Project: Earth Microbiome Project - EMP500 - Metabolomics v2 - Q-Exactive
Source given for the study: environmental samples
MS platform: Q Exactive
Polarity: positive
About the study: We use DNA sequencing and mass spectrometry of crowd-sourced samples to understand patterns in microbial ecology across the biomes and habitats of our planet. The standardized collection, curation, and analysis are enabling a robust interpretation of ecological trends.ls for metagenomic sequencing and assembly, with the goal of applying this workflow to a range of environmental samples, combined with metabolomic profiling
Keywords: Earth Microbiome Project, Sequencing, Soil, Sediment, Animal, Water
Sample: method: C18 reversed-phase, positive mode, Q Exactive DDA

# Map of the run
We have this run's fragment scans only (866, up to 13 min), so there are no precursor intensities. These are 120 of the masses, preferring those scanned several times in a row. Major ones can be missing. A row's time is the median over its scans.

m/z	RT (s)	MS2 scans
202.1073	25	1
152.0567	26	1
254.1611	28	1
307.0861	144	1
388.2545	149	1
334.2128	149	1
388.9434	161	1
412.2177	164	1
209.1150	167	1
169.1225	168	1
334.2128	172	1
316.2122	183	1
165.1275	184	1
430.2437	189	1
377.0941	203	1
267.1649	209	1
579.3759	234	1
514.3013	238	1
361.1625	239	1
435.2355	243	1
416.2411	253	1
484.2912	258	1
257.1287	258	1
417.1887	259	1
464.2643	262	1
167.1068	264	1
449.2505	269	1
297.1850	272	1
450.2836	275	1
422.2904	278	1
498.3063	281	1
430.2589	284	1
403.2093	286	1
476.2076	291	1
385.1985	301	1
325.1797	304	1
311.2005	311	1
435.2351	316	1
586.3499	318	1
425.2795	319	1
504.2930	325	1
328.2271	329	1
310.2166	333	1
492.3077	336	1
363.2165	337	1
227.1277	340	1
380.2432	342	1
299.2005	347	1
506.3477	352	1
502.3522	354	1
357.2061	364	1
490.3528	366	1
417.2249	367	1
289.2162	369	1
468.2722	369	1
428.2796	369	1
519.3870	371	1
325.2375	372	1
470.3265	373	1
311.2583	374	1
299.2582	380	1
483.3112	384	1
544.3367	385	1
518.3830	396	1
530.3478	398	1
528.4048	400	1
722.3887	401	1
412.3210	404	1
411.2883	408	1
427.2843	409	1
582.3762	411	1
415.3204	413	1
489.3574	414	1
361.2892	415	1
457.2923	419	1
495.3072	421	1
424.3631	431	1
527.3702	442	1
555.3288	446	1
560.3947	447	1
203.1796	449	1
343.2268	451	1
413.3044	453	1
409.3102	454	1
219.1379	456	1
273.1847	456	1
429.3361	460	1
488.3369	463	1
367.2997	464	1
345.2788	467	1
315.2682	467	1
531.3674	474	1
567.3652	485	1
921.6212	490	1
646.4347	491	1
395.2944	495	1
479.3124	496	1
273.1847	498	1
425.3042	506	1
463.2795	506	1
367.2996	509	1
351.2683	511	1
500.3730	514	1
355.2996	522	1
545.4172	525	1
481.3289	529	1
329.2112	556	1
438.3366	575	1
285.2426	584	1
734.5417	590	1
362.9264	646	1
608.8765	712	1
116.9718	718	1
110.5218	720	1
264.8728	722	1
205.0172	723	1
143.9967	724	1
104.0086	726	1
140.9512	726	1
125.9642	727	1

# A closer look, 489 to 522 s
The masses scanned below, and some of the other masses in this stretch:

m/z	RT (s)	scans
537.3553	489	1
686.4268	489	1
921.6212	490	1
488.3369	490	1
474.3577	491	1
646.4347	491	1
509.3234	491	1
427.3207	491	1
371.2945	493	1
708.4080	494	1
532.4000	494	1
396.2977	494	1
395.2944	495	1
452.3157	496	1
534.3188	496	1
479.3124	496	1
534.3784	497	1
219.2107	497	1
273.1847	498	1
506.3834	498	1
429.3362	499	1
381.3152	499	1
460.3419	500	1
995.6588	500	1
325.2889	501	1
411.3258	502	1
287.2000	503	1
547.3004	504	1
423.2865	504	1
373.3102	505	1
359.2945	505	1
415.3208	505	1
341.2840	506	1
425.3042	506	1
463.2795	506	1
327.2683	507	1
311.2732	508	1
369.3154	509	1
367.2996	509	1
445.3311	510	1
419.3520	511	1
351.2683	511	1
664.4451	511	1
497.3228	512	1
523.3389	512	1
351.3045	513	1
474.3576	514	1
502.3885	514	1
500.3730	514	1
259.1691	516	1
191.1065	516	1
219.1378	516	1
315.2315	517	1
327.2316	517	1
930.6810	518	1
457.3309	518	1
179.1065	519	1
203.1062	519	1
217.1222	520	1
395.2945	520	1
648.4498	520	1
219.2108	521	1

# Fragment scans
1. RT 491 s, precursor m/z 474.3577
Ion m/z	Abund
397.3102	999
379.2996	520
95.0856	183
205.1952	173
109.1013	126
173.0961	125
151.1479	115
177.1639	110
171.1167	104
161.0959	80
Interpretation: The ion is C29H48NO4+.
Peak formulas, by exact mass:
  95.0856 C7H11+
  109.1013 C8H13+
  151.1479 C11H19+
  161.0959 C11H13O+
  171.1167 C13H15+
  173.0961 C12H13O+
  177.1639 C13H21+
  205.1952 C15H25+
  379.2996 C27H39O+
  397.3102 C27H41O2+ (C2H7NO2 lost)

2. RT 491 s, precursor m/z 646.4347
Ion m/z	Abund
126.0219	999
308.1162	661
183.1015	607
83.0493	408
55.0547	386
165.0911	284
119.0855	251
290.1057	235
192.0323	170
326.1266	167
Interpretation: Fragments with one fitting formula: 119.0855 C9H11+, 83.0493 C5H7O+, 55.0547 C4H7+.

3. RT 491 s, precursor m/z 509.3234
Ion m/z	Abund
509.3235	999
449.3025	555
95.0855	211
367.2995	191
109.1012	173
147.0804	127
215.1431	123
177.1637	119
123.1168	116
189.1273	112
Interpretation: C30H46NaO5+; most likely C30H46O5 as [M+Na]+. No structure assigned.
Peak formulas, by exact mass:
  95.0855 C7H11+
  109.1012 C8H13+
  123.1168 C9H15+
  147.0804 C10H11O+
  177.1637 C13H21+
  189.1273 C13H17O+
  215.1431 C15H19O+
  367.2995 C26H39O+
  449.3025 C28H42NaO3+ (C2H4O2 lost)
  509.3235 precursor

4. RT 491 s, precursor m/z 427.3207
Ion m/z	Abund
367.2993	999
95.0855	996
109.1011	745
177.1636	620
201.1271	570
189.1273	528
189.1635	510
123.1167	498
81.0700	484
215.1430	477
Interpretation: The ion is C28H43O3+.
Peak formulas, by exact mass:
  81.0700 C6H9+
  95.0855 C7H11+
  109.1011 C8H13+
  123.1167 C9H15+
  177.1636 C13H21+
  189.1273 C13H17O+
  189.1635 C14H21+
  201.1271 C14H17O+
  215.1430 C15H19O+
  367.2993 C26H39O+ (C2H4O2 lost)

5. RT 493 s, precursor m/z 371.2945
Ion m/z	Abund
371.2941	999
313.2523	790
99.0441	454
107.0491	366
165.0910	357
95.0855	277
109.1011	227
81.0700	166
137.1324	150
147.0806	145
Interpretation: The ion is C25H39O2+.
Peak formulas, by exact mass:
  81.0700 C6H9+
  95.0855 C7H11+
  99.0441 C5H7O2+
  107.0491 C7H7O+
  109.1011 C8H13+
  137.1324 C10H17+
  147.0806 C10H11O+
  165.0910 C10H13O2+
  313.2523 C22H33O+ (C3H6O lost)
  371.2941 precursor

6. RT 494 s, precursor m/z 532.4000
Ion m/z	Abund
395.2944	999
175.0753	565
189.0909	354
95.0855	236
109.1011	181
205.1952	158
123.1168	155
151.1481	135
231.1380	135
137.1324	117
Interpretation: Tentative composition C32H54NO5+. This ion alone may not settle the call.
Peak formulas, by exact mass:
  95.0855 C7H11+
  109.1011 C8H13+
  123.1168 C9H15+
  137.1324 C10H17+
  151.1481 C11H19+
  175.0753 C11H11O2+
  189.0909 C12H13O2+
  205.1952 C15H25+
  231.1380 C15H19O2+

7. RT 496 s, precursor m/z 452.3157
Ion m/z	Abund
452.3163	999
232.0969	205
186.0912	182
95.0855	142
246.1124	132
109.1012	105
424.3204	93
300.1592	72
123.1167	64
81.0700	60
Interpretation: The ion is C29H42NO3+.
Peak formulas, by exact mass:
  81.0700 C6H9+
  95.0855 C7H11+
  109.1012 C8H13+
  123.1167 C9H15+
  186.0912 C12H12NO+
  232.0969 C13H14NO3+
  246.1124 C14H16NO3+
  300.1592 C18H22NO3+
  424.3204 C28H42NO2+ (CO lost)
  452.3163 precursor

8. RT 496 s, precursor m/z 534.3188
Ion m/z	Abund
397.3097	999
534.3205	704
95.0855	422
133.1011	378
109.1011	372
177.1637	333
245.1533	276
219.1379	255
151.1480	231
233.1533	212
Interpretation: Tentative formulas, best first: C26H49NO8P+ 0.58. If right, neutral C26H48NO8P, [M+H]+. If C26H49NO8P+: fragments: 245.1533 C16H21O2+, 233.1533 C15H21O2+, 219.1379 C14H19O2+, 177.1637 C13H21+, 151.1480 C11H19+, 109.1011 C8H13+, 95.0855 C7H11+.

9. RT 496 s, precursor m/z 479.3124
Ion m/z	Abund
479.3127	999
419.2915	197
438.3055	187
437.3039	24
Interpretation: C29H44NaO4+; most likely C29H44O4 as [M+Na]+. No structure assigned.
Ranked candidates for C29H44O4 [M+Na]+:
  CC(=O)OC1CCC2(C)C(=CCC3C2CCC2(C)C3CC(=O)C2C(C)C(=O)CCC(C)C)C1 5%
  Diosgenin acetate, CC(=O)OC1CCC2(C)C(=CCC3C2CCC2(C)C3CC3OC4(CCC(C)CO4)C(C)C32)C1 4%
  CC(=O)OC1CC2C(CCC3=CC(=O)CCC32C)C2CCC(C(C)CCC(=O)C(C)C)C12C 3%
  something else 88%
Peak formulas, by exact mass:
  419.2915 C27H40NaO2+ (C2H4O2 lost)
  479.3127 precursor

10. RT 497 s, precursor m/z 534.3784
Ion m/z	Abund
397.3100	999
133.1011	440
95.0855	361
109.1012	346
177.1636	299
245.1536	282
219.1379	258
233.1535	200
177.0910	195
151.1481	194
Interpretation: C31H52NO6+; most likely C31H48O6 as [M+NH4]+. No structure assigned.
Peak formulas, by exact mass:
  95.0855 C7H11+
  109.1012 C8H13+
  151.1481 C11H19+
  177.0910 C11H13O2+
  177.1636 C13H21+
  219.1379 C14H19O2+
  233.1535 C15H21O2+
  245.1536 C16H21O2+
  397.3100 C27H41O2+

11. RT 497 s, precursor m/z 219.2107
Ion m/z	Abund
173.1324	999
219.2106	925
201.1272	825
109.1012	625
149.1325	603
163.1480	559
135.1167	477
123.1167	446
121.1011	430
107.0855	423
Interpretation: The ion is C16H27+.
Peak formulas, by exact mass:
  107.0855 C8H11+
  109.1012 C8H13+
  123.1167 C9H15+ (C7H12 lost)
  135.1167 C10H15+ (C6H12 lost)
  149.1325 C11H17+ (C5H10 lost)
  163.1480 C12H19+ (C4H8 lost)
  219.2106 precursor

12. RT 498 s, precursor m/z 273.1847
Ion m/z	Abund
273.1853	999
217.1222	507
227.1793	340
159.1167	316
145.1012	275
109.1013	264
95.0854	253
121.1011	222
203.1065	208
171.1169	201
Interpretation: The ion is C18H25O2+.
Peak formulas, by exact mass:
  95.0854 C7H11+
  109.1013 C8H13+
  145.1012 C11H13+
  159.1167 C12H15+
  171.1169 C13H15+
  203.1065 C13H15O2+ (C5H10 lost)
  217.1222 C14H17O2+ (C4H8 lost)
  227.1793 C17H23+ (CH2O2 lost)
  273.1853 precursor

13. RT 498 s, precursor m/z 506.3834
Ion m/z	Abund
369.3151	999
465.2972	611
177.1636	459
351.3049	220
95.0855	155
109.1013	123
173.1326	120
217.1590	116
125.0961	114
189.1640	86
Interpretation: Tentative composition C30H52NO5+.
Peak formulas, by exact mass:
  95.0855 C7H11+
  109.1013 C8H13+
  125.0961 C8H13O+
  173.1326 C13H17+
  177.1636 C13H21+
  189.1640 C14H21+
  217.1590 C15H21O+
  369.3151 C26H41O+

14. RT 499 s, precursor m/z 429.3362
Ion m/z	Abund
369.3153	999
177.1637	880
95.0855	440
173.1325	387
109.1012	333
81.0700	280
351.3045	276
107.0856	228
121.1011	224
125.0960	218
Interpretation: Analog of 2a-Acetoxy-3,22-stictandione (CC(=O)OC1CC2(C)C(CCC3(C)C2CCC2C4(C)CCC(C)(C)C(=O)C4CCC23C)C(C)(C)C1=O); mass difference -70.0419, -C4H6O. 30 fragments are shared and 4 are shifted. That gives C28H44O3 ([M+H]+). Treat the relationship as a lead only.
Peak formulas, by exact mass:
  81.0700 C6H9+
  95.0855 C7H11+
  107.0856 C8H11+
  109.1012 C8H13+
  125.0960 C8H13O+
  173.1325 C13H17+
  177.1637 C13H21+
  351.3045 C26H39+ (C2H6O3 lost)
  369.3153 C26H41O+ (C2H4O2 lost)

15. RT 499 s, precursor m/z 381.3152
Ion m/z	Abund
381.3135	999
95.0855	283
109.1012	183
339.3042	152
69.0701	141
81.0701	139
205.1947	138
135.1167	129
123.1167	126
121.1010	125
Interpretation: The ion is C27H41O+.
Peak formulas, by exact mass:
  69.0701 C5H9+
  81.0701 C6H9+
  95.0855 C7H11+
  109.1012 C8H13+
  123.1167 C9H15+
  135.1167 C10H15+
  205.1947 C15H25+
  339.3042 C25H39+ (C2H2O lost)
  381.3135 precursor

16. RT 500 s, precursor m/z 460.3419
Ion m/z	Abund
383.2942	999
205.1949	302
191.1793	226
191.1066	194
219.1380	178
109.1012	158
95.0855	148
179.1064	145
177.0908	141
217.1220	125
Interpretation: The ion is C28H46NO4+.
Peak formulas, by exact mass:
  95.0855 C7H11+
  109.1012 C8H13+
  177.0908 C11H13O2+
  179.1064 C11H15O2+
  191.1066 C12H15O2+
  191.1793 C14H23+
  205.1949 C15H25+
  217.1220 C14H17O2+
  219.1380 C14H19O2+
  383.2942 C26H39O2+ (C2H7NO2 lost)

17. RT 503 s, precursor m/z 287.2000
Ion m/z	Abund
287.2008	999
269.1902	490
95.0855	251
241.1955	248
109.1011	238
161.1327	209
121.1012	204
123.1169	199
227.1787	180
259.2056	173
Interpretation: The ion is C19H27O2+.
Ranked candidates for C19H28O3 [M+H-H2O]+:
  CC1CCCC2(C)C1CCC1(C=O)C(O)CC(C=O)=CCC21 5%
  CC1(C)C(O)CCC2(C)C3CC=C(C=O)CC(=O)C3CCC12 4%
  CC1=C2CCC(C)C(C)(CCC3=CC(=O)OC3O)C2CCC1 3%
  something else 88%
Peak formulas, by exact mass:
  95.0855 C7H11+
  109.1011 C8H13+
  123.1169 C9H15+
  161.1327 C12H17+
  227.1787 C17H23+ (C2H4O2 lost)
  241.1955 C18H25+ (CH2O2 lost)
  259.2056 C18H27O+ (CO lost)
  269.1902 C19H25O+ (H2O lost)
  287.2008 precursor

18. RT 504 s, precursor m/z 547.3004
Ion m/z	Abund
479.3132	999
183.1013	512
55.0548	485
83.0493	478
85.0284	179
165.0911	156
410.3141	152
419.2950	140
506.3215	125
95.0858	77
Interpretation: Fragments with one fitting formula: 95.0858 C7H11+, 85.0284 C4H5O2+, 83.0493 C5H7O+, 55.0548 C4H7+. Tentative formulas, best first: C29H43N2O8+ 0.11.

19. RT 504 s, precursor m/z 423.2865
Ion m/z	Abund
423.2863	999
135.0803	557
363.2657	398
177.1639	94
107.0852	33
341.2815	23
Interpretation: Tentative composition C26H40NaO3+.
Ranked candidates for C26H40O3 [M+Na]+:
  Hyrtial, CC(=O)OC1CC2C3(C)CCCC(C)(C)C3CCC2(C)C2CC=C(C=O)CC12C 37%
  CC=C1C(=O)C2C(CCC3(C)C(C(C)C)CCC23)C2(C)CCC(OC(C)=O)CC12 5%
  something else 58%
Peak formulas, by exact mass:
  107.0852 C8H11+
  135.0803 C9H11O+
  177.1639 C13H21+
  341.2815 C22H38NaO+ (C4H2O2 lost)
  363.2657 C24H36NaO+ (C2H4O2 lost)
  423.2863 precursor

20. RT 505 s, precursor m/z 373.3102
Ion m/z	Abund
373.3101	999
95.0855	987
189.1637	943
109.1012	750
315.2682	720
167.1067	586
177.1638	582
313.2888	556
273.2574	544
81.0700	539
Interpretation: The ion is C25H41O2+.
Peak formulas, by exact mass:
  81.0700 C6H9+
  95.0855 C7H11+
  109.1012 C8H13+
  167.1067 C10H15O2+
  177.1638 C13H21+
  189.1637 C14H21+
  273.2574 C20H33+
  313.2888 C23H37+ (C2H4O2 lost)
  315.2682 C22H35O+ (C3H6O lost)
  373.3101 precursor

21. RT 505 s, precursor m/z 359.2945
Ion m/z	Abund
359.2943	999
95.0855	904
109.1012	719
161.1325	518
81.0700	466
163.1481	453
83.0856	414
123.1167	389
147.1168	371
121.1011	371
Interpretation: The ion is C24H39O2+.
Peak formulas, by exact mass:
  81.0700 C6H9+
  83.0856 C6H11+
  95.0855 C7H11+
  109.1012 C8H13+
  123.1167 C9H15+
  147.1168 C11H15+
  161.1325 C12H17+
  163.1481 C12H19+
  359.2943 precursor

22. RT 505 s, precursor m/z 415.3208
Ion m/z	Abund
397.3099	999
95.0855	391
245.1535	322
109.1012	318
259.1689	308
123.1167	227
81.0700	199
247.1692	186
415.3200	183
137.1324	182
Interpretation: C27H43O3+; most likely C27H42O3 as [M+H]+. No structure assigned.
Ranked candidates for C27H42O3 [M+H]+:
  CCC1(C)CCCC2(C)C1CCC1(C)C2CC(O)C2(C)C3=C(CCC12)C(C)OC3=O 21%
  CCC12CCCC(C)(C)C1CCC1(C)C2CC(O)C2(C)C3=C(CCC12)C(C)OC3=O 7%
  something else 72%
Peak formulas, by exact mass:
  81.0700 C6H9+
  95.0855 C7H11+
  109.1012 C8H13+
  123.1167 C9H15+
  137.1324 C10H17+
  245.1535 C16H21O2+
  247.1692 C16H23O2+
  259.1689 C17H23O2+
  397.3099 C27H41O2+ (H2O lost)
  415.3200 precursor

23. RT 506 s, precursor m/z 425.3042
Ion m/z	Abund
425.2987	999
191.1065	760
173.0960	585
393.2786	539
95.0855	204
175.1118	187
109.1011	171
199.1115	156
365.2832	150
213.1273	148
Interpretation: Mass differences fit CH4O to 393.2786, C2H4O2 to 365.2832. Tentative formulas, best first: C28H41O3+ 0.66. If C28H41O3+: fragments: 393.2786 C27H37O2+, 365.2832 C26H37O+, 213.1273 C15H17O+, 199.1115 C14H15O+, 191.1065 C12H15O2+, 175.1118 C12H15O+, 173.0960 C12H13O+, 109.1011 C8H13+, 95.0855 C7H11+.

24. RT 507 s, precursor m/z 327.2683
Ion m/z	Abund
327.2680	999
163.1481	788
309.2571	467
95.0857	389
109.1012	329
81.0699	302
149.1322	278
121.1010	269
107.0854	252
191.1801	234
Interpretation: The ion is C23H35O+.
Peak formulas, by exact mass:
  81.0699 C6H9+
  95.0857 C7H11+
  107.0854 C8H11+
  109.1012 C8H13+
  149.1322 C11H17+
  163.1481 C12H19+
  191.1801 C14H23+
  309.2571 C23H33+ (H2O lost)
  327.2680 precursor

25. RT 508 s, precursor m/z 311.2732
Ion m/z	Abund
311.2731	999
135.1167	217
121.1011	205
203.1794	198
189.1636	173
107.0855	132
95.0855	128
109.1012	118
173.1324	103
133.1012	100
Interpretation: Tentative composition C23H35+.
Peak formulas, by exact mass:
  95.0855 C7H11+
  107.0855 C8H11+
  109.1012 C8H13+
  135.1167 C10H15+
  173.1324 C13H17+
  189.1636 C14H21+
  203.1794 C15H23+
  311.2731 precursor

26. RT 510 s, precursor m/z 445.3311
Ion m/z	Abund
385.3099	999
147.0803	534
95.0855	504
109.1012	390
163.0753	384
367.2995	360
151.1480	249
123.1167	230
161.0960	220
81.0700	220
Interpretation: The ion is C28H45O4+.
Peak formulas, by exact mass:
  81.0700 C6H9+
  95.0855 C7H11+
  109.1012 C8H13+
  123.1167 C9H15+
  147.0803 C10H11O+
  151.1480 C11H19+
  161.0960 C11H13O+
  163.0753 C10H11O2+
  367.2995 C26H39O+ (C2H6O3 lost)
  385.3099 C26H41O2+ (C2H4O2 lost)

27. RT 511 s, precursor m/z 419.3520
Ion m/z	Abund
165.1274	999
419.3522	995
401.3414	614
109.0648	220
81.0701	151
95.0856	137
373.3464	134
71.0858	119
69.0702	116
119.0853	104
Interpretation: The ion is C27H47O3+.
Peak formulas, by exact mass:
  69.0702 C5H9+
  71.0858 C5H11+
  81.0701 C6H9+
  95.0856 C7H11+
  109.0648 C7H9O+
  119.0853 C9H11+
  165.1274 C11H17O+
  373.3464 C26H45O+ (CH2O2 lost)
  401.3414 C27H45O2+ (H2O lost)
  419.3522 precursor

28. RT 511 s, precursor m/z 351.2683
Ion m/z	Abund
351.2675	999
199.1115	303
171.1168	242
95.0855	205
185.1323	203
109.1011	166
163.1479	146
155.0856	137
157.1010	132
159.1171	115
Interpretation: The ion is C25H35O+.
Peak formulas, by exact mass:
  95.0855 C7H11+
  109.1011 C8H13+
  155.0856 C12H11+
  157.1010 C12H13+
  159.1171 C12H15+
  163.1479 C12H19+
  171.1168 C13H15+
  185.1323 C14H17+
  199.1115 C14H15O+
  351.2675 precursor

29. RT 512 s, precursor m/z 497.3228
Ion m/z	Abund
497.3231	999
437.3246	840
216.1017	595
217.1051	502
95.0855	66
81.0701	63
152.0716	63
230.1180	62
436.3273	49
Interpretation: Fragments with one fitting formula: 95.0855 C7H11+, 81.0701 C6H9+.

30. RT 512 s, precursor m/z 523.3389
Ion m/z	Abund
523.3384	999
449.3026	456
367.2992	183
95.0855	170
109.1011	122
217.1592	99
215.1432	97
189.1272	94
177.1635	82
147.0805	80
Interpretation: Fragments with one fitting formula: 109.1011 C8H13+, 95.0855 C7H11+. Tentative formulas, best first: C28H47N2O7+ 0.28.

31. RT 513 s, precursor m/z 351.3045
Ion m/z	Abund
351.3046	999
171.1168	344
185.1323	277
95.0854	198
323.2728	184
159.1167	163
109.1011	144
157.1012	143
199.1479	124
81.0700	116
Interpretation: Tentative composition C26H39+.
Peak formulas, by exact mass:
  81.0700 C6H9+
  95.0854 C7H11+
  109.1011 C8H13+
  157.1012 C12H13+
  159.1167 C12H15+
  171.1168 C13H15+
  185.1323 C14H17+
  199.1479 C15H19+
  323.2728 C24H35+ (C2H4 lost)
  351.3046 precursor

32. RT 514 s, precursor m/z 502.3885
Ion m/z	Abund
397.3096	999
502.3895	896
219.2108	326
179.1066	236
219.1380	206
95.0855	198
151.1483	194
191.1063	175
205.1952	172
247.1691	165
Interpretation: The ion is C31H52NO4+.
Peak formulas, by exact mass:
  95.0855 C7H11+
  151.1483 C11H19+
  179.1066 C11H15O2+
  191.1063 C12H15O2+
  205.1952 C15H25+
  219.1380 C14H19O2+
  219.2108 C16H27+
  247.1691 C16H23O2+
  397.3096 C27H41O2+
  502.3895 precursor

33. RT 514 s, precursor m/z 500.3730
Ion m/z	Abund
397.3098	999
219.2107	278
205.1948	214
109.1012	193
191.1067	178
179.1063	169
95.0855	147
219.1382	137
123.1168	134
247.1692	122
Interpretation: The ion is C31H50NO4+.
Peak formulas, by exact mass:
  95.0855 C7H11+
  109.1012 C8H13+
  123.1168 C9H15+
  179.1063 C11H15O2+
  191.1067 C12H15O2+
  205.1948 C15H25+
  219.1382 C14H19O2+
  219.2107 C16H27+
  247.1692 C16H23O2+
  397.3098 C27H41O2+

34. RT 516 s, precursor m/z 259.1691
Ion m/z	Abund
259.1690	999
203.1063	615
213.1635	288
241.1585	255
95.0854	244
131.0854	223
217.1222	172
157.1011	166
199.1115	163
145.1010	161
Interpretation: The ion is C17H23O2+.
Peak formulas, by exact mass:
  95.0854 C7H11+
  131.0854 C10H11+
  145.1010 C11H13+
  157.1011 C12H13+
  199.1115 C14H15O+ (C3H8O lost)
  203.1063 C13H15O2+ (C4H8 lost)
  213.1635 C16H21+ (CH2O2 lost)
  217.1222 C14H17O2+ (C3H6 lost)
  241.1585 C17H21O+ (H2O lost)
  259.1690 precursor

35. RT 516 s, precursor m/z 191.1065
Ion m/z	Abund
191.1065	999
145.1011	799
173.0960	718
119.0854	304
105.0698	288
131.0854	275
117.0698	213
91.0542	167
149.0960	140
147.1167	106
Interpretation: The ion is C12H15O2+.
Peak formulas, by exact mass:
  91.0542 C7H7+
  105.0698 C8H9+ (C4H6O2 lost)
  117.0698 C9H9+ (C3H6O2 lost)
  119.0854 C9H11+ (C3H4O2 lost)
  131.0854 C10H11+ (C2H4O2 lost)
  145.1011 C11H13+ (CH2O2 lost)
  147.1167 C11H15+ (CO2 lost)
  149.0960 C10H13O+ (C2H2O lost)
  173.0960 C12H13O+ (H2O lost)
  191.1065 precursor

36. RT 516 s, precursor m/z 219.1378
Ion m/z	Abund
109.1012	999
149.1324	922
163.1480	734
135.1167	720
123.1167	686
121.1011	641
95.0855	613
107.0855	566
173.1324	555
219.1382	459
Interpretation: The ion is C14H19O2+.
Peak formulas, by exact mass:
  95.0855 C7H11+
  107.0855 C8H11+
  109.1012 C8H13+
  123.1167 C9H15+ (C5H4O2 lost)
  135.1167 C10H15+ (C4H4O2 lost)
  149.1324 C11H17+ (C3H2O2 lost)
  163.1480 C12H19+ (C2O2 lost)
  173.1324 C13H17+ (CH2O2 lost)
  219.1382 precursor

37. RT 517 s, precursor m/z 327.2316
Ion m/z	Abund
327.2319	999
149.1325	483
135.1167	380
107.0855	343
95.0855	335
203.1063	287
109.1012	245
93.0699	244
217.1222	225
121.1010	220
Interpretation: The ion is C22H31O2+.
Peak formulas, by exact mass:
  93.0699 C7H9+
  95.0855 C7H11+
  107.0855 C8H11+
  109.1012 C8H13+
  135.1167 C10H15+
  149.1325 C11H17+
  203.1063 C13H15O2+
  217.1222 C14H17O2+
  327.2319 precursor

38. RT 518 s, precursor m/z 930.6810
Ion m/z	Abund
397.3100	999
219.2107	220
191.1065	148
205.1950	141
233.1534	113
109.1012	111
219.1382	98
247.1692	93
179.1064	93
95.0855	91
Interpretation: C58H92NO8+; most likely C29H44O4 as [2M+NH4]+. No structure assigned. This ion alone may not settle the call.
Peak formulas, by exact mass:
  95.0855 C7H11+
  109.1012 C8H13+
  179.1064 C11H15O2+
  191.1065 C12H15O2+
  205.1950 C15H25+
  219.1382 C14H19O2+
  219.2107 C16H27+
  233.1534 C15H21O2+
  247.1692 C16H23O2+
  397.3100 C27H41O2+

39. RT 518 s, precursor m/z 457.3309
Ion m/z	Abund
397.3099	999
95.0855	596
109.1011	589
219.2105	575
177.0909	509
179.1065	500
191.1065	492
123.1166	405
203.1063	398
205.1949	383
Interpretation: Comes out with scan 38, and the two masses fit one molecule, C29H44O4, as [2M+NH4]+ there and [M+H]+ here. The ion is then C29H45O4+.
Peak formulas, by exact mass:
  95.0855 C7H11+
  109.1011 C8H13+
  123.1166 C9H15+
  177.0909 C11H13O2+
  179.1065 C11H15O2+
  191.1065 C12H15O2+
  203.1063 C13H15O2+
  205.1949 C15H25+
  219.2105 C16H27+
  397.3099 C27H41O2+ (C2H4O2 lost)

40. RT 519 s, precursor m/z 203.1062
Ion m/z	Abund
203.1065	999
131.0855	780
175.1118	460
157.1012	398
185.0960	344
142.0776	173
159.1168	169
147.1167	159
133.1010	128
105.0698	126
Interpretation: The ion is C13H15O2+.
Peak formulas, by exact mass:
  105.0698 C8H9+ (C5H6O2 lost)
  131.0855 C10H11+ (C3H4O2 lost)
  142.0776 C11H10+•
  147.1167 C11H15+ (C2O2 lost)
  157.1012 C12H13+ (CH2O2 lost)
  159.1168 C12H15+ (CO2 lost)
  175.1118 C12H15O+ (CO lost)
  185.0960 C13H13O+ (H2O lost)
  203.1065 precursor

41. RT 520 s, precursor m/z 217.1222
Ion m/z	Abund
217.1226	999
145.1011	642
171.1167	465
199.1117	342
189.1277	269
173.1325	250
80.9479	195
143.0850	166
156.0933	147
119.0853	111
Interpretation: The ion is C14H17O2+.
Peak formulas, by exact mass:
  119.0853 C9H11+ (C5H6O2 lost)
  143.0850 C11H11+ (C3H6O2 lost)
  145.1011 C11H13+ (C3H4O2 lost)
  156.0933 C12H12+•
  171.1167 C13H15+ (CH2O2 lost)
  173.1325 C13H17+ (CO2 lost)
  189.1277 C13H17O+ (CO lost)
  199.1117 C14H15O+ (H2O lost)
  217.1226 precursor

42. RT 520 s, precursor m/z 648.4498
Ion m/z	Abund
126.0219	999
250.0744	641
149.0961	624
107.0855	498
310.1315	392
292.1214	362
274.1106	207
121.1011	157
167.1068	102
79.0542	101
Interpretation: Tentative formulas, best first: C34H66NO8S+ 0.78. If right, neutral C34H65NO8S, [M+H]+. If C34H66NO8S+: fragment formulas: 310.1315 C12H24NO6S+, 292.1214 C12H22NO5S+, 274.1106 C12H20NO4S+, 250.0744 C9H16NO5S+, 167.1068 C10H15O2+, 149.0961 C10H13O+, 126.0219 C2H8NO3S+, 107.0855 C8H11+, 79.0542 C6H7+.

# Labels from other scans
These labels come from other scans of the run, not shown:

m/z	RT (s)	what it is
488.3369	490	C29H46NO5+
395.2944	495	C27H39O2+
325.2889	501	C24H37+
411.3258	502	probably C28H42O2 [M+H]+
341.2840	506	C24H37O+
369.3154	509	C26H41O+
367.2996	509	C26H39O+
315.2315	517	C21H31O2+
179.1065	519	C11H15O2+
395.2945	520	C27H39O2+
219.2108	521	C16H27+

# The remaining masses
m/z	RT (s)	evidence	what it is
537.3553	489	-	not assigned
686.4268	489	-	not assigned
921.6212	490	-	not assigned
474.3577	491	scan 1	C29H48NO4+
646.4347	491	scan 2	not assigned
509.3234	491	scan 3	probably C30H46O5 [M+Na]+
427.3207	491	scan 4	C28H43O3+
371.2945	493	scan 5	C25H39O2+
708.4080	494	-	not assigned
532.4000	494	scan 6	tentatively C32H54NO5+
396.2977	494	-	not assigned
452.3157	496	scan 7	C29H42NO3+
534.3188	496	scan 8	not assigned
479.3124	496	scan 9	probably C29H44O4 [M+Na]+
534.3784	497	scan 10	probably C31H48O6 [M+NH4]+
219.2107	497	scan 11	C16H27+
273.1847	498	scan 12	C18H25O2+
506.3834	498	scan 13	tentatively C30H52NO5+
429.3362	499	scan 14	probably C28H44O3 [M+H]+
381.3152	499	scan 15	C27H41O+
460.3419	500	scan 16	C28H46NO4+
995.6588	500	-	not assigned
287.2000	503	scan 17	C19H27O2+
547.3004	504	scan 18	not assigned
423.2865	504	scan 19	tentatively C26H40NaO3+
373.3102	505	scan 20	C25H41O2+
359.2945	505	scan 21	C24H39O2+
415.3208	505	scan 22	probably C27H42O3 [M+H]+
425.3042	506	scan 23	not assigned
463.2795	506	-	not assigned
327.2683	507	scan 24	C23H35O+
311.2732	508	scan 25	tentatively C23H35+
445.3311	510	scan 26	C28H45O4+
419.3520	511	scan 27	C27H47O3+
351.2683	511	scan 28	C25H35O+
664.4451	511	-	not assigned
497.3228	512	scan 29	not assigned
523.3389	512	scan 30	not assigned
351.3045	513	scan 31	tentatively C26H39+
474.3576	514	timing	probably [M+NH4]+ of the molecule that gives 930.6810 (C29H44O4)
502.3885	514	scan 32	C31H52NO4+
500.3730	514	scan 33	C31H50NO4+
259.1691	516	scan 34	C17H23O2+
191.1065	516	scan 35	C12H15O2+
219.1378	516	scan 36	C14H19O2+
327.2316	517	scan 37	C22H31O2+
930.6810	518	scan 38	probably C29H44O4 [2M+NH4]+
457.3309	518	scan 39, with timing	probably [M+H]+ of the molecule that gives 930.6810 (C29H44O4)
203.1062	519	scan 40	C13H15O2+
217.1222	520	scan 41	C14H17O2+
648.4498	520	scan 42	not assigned

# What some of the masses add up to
- At 518 s, 3 masses probably come from one molecule, C29H44O4: 930.6810 [2M+NH4]+, 457.3309 [M+H]+ and 474.3576 [M+NH4]+.